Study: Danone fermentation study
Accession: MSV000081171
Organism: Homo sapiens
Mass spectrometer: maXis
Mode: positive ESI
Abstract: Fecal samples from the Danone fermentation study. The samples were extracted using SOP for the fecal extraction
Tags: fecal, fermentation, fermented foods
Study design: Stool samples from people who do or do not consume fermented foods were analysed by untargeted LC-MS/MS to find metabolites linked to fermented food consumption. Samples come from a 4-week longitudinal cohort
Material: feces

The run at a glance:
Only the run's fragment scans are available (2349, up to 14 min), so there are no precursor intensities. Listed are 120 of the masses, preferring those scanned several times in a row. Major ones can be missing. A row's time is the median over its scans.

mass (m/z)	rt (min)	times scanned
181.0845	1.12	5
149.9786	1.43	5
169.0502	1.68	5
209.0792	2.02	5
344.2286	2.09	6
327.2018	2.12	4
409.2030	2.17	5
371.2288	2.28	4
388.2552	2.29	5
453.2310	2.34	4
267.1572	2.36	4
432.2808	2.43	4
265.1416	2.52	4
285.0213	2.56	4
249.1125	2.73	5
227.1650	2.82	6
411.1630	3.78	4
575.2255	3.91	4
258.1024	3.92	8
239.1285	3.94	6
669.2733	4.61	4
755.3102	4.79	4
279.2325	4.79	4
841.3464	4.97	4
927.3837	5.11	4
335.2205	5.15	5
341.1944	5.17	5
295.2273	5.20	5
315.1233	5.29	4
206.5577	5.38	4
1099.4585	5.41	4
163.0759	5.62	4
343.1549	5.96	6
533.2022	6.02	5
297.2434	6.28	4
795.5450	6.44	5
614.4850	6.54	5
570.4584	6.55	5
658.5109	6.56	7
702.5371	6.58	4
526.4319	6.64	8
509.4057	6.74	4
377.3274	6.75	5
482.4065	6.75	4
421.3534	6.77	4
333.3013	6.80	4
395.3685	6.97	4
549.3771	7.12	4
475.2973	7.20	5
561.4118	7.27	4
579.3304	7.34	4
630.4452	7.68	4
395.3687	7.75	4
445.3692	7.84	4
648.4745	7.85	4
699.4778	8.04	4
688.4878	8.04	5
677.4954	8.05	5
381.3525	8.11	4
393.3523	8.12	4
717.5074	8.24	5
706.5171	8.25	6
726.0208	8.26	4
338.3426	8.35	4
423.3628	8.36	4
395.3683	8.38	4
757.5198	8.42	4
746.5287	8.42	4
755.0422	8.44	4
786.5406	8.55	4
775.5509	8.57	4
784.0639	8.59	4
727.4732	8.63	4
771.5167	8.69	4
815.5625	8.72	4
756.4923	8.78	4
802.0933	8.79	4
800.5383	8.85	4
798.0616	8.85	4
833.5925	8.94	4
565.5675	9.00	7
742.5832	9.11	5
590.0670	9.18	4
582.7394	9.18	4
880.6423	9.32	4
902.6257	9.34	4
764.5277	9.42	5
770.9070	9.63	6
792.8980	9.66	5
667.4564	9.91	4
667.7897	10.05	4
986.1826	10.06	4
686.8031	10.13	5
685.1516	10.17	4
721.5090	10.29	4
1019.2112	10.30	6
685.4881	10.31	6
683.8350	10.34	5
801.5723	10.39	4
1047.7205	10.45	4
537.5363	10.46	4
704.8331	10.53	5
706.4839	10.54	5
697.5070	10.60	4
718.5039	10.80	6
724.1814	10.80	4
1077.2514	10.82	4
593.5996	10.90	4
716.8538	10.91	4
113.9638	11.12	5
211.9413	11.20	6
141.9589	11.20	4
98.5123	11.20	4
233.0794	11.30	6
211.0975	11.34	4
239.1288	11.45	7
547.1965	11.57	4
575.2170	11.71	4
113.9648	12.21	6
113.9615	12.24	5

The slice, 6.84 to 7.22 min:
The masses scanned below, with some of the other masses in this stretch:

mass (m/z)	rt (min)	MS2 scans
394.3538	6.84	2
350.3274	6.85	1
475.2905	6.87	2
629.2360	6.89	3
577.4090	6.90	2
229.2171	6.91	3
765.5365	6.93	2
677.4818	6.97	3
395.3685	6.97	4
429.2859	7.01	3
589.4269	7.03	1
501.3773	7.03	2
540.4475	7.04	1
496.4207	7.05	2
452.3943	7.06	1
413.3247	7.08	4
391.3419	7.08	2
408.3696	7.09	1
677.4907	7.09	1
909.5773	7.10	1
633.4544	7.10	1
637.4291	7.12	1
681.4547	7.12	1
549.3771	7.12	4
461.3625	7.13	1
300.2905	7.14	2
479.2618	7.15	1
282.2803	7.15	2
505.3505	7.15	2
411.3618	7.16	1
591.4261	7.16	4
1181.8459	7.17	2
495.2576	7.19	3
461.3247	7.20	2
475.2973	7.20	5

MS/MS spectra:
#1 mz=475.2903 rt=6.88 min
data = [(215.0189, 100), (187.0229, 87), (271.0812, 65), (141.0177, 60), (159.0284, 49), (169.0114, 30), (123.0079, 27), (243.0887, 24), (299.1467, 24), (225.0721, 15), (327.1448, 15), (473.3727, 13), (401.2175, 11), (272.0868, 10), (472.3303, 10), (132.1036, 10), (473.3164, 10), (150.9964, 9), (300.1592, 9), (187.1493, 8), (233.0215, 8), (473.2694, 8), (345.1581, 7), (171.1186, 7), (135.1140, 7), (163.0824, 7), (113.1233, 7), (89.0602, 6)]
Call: Likely formula C24H42O9 ([M+H]+, ion C24H43O9+). Class: Carboxylic acids and derivatives. A better scan would help confirm this.
Peaks: 401.2175: C20H33O8+ loss of C4H10O; 215.0189: C8H7O7+; 187.0229: C7H7O6+; 159.0284: C6H7O5+; 141.0177: C6H5O4+; 89.0602: C4H9O2+

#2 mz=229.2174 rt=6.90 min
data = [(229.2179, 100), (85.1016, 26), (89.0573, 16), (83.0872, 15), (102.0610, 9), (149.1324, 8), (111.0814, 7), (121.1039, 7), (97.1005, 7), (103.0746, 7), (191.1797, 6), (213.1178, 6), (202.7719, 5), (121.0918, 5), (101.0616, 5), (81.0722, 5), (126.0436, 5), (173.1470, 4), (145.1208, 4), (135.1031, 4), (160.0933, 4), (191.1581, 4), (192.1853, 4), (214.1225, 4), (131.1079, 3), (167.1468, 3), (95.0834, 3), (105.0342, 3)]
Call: Small ions: 97.1005 C7H13+, 85.1016 C6H13+. No formula scored well. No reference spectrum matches.

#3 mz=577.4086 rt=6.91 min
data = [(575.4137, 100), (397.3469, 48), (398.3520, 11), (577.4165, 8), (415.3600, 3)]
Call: Tentative composition C34H57O7+. A better scan would help confirm this. Some main peaks are unassigned, so the spectrum may be mixed.

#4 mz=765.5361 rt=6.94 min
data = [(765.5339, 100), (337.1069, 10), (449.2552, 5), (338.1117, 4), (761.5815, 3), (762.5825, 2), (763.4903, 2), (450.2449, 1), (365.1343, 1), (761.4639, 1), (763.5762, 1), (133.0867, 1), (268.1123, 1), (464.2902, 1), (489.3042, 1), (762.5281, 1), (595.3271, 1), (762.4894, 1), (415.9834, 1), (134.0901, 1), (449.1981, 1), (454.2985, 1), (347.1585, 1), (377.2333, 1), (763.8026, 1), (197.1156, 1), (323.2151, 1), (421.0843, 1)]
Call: Tentative composition C38H78NaO13+. This ion alone may not settle the call.

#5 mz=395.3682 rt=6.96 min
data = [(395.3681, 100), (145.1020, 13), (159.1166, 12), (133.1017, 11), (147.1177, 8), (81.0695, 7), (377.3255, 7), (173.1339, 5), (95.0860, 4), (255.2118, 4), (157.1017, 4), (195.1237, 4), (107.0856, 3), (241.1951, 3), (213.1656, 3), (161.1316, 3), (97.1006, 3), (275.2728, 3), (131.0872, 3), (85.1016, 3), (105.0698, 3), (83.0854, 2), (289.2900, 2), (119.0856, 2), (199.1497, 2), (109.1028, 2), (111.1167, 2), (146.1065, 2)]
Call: Tentative composition C29H47+. Class: Steroids and steroid derivatives.
Structure candidates, most likely first: 0.19 Ikshusterol, CCC(CCC(C)C1CCC2C3C(O)C=C4CC(O)CCC4(C)C3CCC12C)C(C)C as [M+H-2H2O]+; 0.04 Stigmast-4-ene-3,6-diol, CCC(CCC(C)C1CCC2C3CC(O)C4=CC(O)CCC4(C)C3CCC12C)C(C)C as [M+H-2H2O]+; 0.04 CCC(CCC(C)C1CCC2C3C=CC4=CC=CCC4(C)C3CCC12C)C(C)C as [M+H]+; 0.73 something else
Peaks: 395.3681: C29H47+ precursor; 289.2900: C21H37+ loss of C8H10; 275.2728: C20H35+ loss of C9H12; 255.2118: C19H27+ loss of C10H20; 241.1951: C18H25+ loss of C11H22; 161.1316: C12H17+; 159.1166: C12H15+; 157.1017: C12H13+; 145.1020: C11H13+; 133.1017: C10H13+; 119.0856: C9H11+; 111.1167: C8H15+; 107.0856: C8H11+; 105.0698: C8H9+; 97.1006: C7H13+; 95.0860: C7H11+; 85.1016: C6H13+; 83.0854: C6H11+; 81.0695: C6H9+

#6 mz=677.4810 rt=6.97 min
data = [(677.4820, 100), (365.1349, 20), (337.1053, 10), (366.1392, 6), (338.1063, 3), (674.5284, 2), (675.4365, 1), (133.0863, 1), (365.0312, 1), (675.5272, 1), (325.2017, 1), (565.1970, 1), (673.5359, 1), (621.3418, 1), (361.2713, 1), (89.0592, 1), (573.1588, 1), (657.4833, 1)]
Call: Tentative composition C34H70NaO11+. This ion alone may not settle the call.

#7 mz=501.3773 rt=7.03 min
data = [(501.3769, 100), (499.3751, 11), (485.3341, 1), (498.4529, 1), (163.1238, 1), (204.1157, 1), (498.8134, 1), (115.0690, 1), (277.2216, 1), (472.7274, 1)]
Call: Tentative composition C26H54NaO7+. This ion alone may not settle the call.

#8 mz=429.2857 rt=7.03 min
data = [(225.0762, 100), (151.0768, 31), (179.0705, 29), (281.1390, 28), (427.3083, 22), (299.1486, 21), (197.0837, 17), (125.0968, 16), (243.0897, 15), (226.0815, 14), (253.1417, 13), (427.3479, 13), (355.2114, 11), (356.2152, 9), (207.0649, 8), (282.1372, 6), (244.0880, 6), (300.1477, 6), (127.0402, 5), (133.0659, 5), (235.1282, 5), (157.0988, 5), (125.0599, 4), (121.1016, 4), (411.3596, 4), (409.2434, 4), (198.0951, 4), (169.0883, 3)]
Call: Likely formula C23H40O7 ([M+H]+, ion C23H41O7+). A better scan would help confirm this.
Peaks: 355.2114: C19H31O6+ loss of C4H10O; 299.1486: C15H23O6+ loss of C8H18O; 253.1417: C14H21O4+ loss of C9H20O3; 225.0762: C11H13O5+; 207.0649: C11H11O4+; 179.0705: C10H11O3+; 125.0968: C8H13O+

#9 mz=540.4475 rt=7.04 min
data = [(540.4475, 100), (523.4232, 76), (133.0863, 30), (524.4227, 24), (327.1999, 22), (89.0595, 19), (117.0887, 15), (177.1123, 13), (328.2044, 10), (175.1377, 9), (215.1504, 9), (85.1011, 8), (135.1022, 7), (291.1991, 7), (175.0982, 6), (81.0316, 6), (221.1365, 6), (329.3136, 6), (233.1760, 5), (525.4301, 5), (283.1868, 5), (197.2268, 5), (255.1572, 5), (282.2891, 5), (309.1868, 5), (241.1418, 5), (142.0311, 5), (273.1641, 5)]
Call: Tentative composition C28H62NO8+.

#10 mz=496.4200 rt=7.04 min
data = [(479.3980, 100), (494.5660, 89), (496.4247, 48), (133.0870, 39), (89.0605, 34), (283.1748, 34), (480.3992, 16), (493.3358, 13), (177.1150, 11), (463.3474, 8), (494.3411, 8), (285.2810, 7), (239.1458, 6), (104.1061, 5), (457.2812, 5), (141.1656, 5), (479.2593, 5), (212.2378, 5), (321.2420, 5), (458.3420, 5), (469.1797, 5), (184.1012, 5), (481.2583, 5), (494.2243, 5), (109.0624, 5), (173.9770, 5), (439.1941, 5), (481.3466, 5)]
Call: Likely formula C26H54O7 ([M+NH4]+, ion C26H58NO7+).

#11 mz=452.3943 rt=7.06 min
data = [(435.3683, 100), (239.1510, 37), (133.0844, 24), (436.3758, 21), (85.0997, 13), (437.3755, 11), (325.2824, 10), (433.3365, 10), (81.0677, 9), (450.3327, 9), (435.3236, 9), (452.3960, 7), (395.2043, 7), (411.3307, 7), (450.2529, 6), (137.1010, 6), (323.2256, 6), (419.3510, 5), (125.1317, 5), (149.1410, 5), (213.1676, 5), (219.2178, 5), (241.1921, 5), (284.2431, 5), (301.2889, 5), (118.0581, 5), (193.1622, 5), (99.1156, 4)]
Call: Tentative composition C24H54NO6+. A better scan would help confirm this.

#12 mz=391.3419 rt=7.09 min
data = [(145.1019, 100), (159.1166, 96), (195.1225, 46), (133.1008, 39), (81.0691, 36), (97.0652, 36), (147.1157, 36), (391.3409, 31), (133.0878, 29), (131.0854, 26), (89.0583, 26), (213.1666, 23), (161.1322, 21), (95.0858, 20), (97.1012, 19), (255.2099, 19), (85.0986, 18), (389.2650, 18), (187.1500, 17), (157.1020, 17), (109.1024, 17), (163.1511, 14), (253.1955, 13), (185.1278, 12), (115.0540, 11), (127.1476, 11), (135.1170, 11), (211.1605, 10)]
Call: Likely formula C22H46O5 ([M+H]+, ion C22H47O5+). A better scan would help confirm this.
Structure candidates for C22H46O5 [M+H]+, most likely first: 0.34 2-[2-[2-(2-tetradecoxyethoxy)ethoxy]ethoxy]ethanol, CCCCCCCCCCCCCCOCCOCCOCCOCCO; 0.66 something else
Peaks: 391.3409: C22H47O5+ precursor; 195.1225: C8H19O5+ loss of C14H28; 161.1322: C12H17+; 159.1166: C12H15+; 147.1157: C11H15+; 145.1019: C11H13+; 135.1170: C10H15+; 133.1008: C10H13+; 131.0854: C10H11+; 127.1476: C9H19+; 97.1012: C7H13+; 97.0652: C6H9O+; 95.0858: C7H11+; 81.0691: C6H9+

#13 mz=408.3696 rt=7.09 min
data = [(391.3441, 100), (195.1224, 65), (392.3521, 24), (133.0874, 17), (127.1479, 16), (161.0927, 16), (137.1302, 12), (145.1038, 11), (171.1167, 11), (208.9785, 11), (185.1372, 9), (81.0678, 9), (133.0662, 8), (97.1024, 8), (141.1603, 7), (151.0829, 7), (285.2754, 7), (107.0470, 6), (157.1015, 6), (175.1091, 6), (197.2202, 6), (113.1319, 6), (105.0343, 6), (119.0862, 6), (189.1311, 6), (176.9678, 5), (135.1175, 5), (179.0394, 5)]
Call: Elutes with scan 12, and the two masses fit one molecule, C22H46O5, as [M+H]+ there and [M+NH4]+ here. The ion is then C22H50NO5+.

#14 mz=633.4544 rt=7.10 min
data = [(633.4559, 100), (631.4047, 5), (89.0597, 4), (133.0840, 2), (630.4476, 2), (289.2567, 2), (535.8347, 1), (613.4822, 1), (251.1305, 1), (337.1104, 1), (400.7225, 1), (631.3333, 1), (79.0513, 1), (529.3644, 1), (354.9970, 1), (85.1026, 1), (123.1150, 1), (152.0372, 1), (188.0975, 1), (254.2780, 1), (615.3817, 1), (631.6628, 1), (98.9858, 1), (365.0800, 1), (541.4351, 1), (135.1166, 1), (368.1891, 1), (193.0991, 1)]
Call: Tentative composition C32H66NaO10+. This ion alone may not settle the call.

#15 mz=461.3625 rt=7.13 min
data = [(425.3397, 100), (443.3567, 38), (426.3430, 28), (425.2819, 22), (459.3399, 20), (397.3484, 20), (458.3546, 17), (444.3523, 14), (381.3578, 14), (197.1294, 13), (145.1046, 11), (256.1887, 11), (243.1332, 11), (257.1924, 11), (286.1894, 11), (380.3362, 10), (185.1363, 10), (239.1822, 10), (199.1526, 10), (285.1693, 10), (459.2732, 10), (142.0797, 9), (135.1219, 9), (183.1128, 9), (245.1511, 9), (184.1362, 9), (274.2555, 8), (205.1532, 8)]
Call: Composition C29H49O4+; not identified further.

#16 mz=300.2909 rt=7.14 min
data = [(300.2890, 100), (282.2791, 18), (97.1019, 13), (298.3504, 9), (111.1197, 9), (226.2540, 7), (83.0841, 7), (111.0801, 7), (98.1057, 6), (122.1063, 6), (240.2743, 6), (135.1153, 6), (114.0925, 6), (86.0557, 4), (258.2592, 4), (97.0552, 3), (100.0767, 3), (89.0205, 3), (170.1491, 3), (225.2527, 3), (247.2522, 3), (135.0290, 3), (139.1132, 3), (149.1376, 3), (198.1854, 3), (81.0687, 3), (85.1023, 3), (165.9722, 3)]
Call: Tentative composition C18H38NO2+.

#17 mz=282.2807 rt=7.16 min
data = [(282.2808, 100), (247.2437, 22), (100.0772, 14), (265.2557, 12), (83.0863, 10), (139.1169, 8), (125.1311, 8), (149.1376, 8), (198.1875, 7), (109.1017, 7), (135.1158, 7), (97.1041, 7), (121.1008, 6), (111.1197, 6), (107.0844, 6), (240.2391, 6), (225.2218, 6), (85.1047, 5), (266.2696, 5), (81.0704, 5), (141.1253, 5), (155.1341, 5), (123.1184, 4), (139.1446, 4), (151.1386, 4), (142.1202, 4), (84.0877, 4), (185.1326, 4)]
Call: Precursor loses H2O + NH3 to 247.2437. Small ions: 109.1017 C8H13+, 83.0863 C6H11+, 81.0704 C6H9+. No formula scored well. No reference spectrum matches.

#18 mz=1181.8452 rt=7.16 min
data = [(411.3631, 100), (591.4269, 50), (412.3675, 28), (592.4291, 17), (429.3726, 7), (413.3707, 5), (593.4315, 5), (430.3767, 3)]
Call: Composition C70H117O14+; not identified further. Class: Steroids and steroid derivatives.
Peaks: 429.3726: C29H49O2+; 411.3631: C29H47O+

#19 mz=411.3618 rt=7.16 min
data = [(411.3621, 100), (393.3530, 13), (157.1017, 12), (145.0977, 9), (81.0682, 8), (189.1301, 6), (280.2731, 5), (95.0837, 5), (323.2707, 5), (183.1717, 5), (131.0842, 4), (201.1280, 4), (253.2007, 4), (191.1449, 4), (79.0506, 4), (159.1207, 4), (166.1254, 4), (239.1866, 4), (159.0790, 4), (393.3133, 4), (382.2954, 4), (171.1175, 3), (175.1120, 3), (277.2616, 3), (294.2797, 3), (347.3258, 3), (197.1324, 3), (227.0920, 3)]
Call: Tentative composition C29H47O+.

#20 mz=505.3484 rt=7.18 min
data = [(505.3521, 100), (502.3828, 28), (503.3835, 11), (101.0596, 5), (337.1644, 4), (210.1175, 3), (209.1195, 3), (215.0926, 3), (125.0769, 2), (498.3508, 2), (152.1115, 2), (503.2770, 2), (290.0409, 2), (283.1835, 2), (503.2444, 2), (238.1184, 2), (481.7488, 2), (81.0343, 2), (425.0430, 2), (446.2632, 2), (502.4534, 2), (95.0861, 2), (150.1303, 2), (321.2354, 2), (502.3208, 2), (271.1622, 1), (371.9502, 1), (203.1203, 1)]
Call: Small ions: 95.0861 C7H11+, 81.0343 C5H5O+. No formula scored well. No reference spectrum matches.

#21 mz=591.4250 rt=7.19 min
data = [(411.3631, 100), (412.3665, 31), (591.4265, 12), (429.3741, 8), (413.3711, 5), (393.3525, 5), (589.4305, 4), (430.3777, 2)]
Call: Likely formula C35H58O7 ([M+H]+, ion C35H59O7+).
Structure candidates for C35H58O7 [M+H]+, most likely first: 0.47 CCC(CCC(C)C1CCC2C3C(=O)C=C4CC(OC5OC(CO)C(O)C(O)C5O)CCC4(C)C3CCC12C)C(C)C; 0.53 something else
Peaks: 591.4265: C35H59O7+ precursor; 429.3741: C29H49O2+ loss of C6H10O5; 411.3631: C29H47O+ loss of C6H12O6; 393.3525: C29H45+ loss of C6H14O7

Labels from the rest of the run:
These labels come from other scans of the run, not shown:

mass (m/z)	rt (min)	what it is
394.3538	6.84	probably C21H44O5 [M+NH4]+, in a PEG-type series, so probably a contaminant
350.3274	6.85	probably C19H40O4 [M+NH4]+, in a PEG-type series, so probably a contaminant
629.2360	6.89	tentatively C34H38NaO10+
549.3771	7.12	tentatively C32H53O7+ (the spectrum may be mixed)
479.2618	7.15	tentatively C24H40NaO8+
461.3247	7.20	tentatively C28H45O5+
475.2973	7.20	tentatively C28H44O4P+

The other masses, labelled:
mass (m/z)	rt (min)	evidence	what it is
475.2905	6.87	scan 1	probably C24H42O9 [M+H]+
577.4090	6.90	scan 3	tentatively C34H57O7+ (the spectrum may be mixed)
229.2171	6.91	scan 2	no label
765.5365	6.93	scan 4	tentatively C38H78NaO13+
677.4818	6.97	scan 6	tentatively C34H70NaO11+
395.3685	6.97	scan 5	tentatively C29H47+
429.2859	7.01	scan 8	probably C23H40O7 [M+H]+
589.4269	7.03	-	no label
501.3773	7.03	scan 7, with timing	probably [M+Na]+ of the molecule that gives 496.4207 (C26H54O7)
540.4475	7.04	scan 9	tentatively C28H62NO8+
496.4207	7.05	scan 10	probably C26H54O7 [M+NH4]+
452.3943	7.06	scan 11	tentatively C24H54NO6+
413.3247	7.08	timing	probably [M+Na]+ of the molecule that gives 391.3419 (C22H46O5)
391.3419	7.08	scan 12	probably C22H46O5 [M+H]+
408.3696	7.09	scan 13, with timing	probably [M+NH4]+ of the molecule that gives 391.3419 (C22H46O5)
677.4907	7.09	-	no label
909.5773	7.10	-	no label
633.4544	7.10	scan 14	tentatively C32H66NaO10+
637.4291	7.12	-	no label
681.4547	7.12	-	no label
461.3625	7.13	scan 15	probably C29H49O4+
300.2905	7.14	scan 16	tentatively C18H38NO2+
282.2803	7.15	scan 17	no label
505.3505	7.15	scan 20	no label
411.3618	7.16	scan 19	tentatively C29H47O+
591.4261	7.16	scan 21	probably C35H58O7 [M+H]+
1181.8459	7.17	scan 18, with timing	probably [2M+H]+ of the molecule that gives 591.4261 (C35H58O7)
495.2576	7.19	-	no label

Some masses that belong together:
- At 7.05 min, 2 masses probably come from one molecule, C26H54O7: 496.4207 [M+NH4]+ and 501.3773 [M+Na]+.
- At 7.08 min, 3 masses probably come from one molecule, C22H46O5: 391.3419 [M+H]+, 413.3247 [M+Na]+ and 408.3696 [M+NH4]+.
- At 7.16 min, 2 masses probably come from one molecule, C35H58O7: 591.4261 [M+H]+ and 1181.8459 [2M+H]+.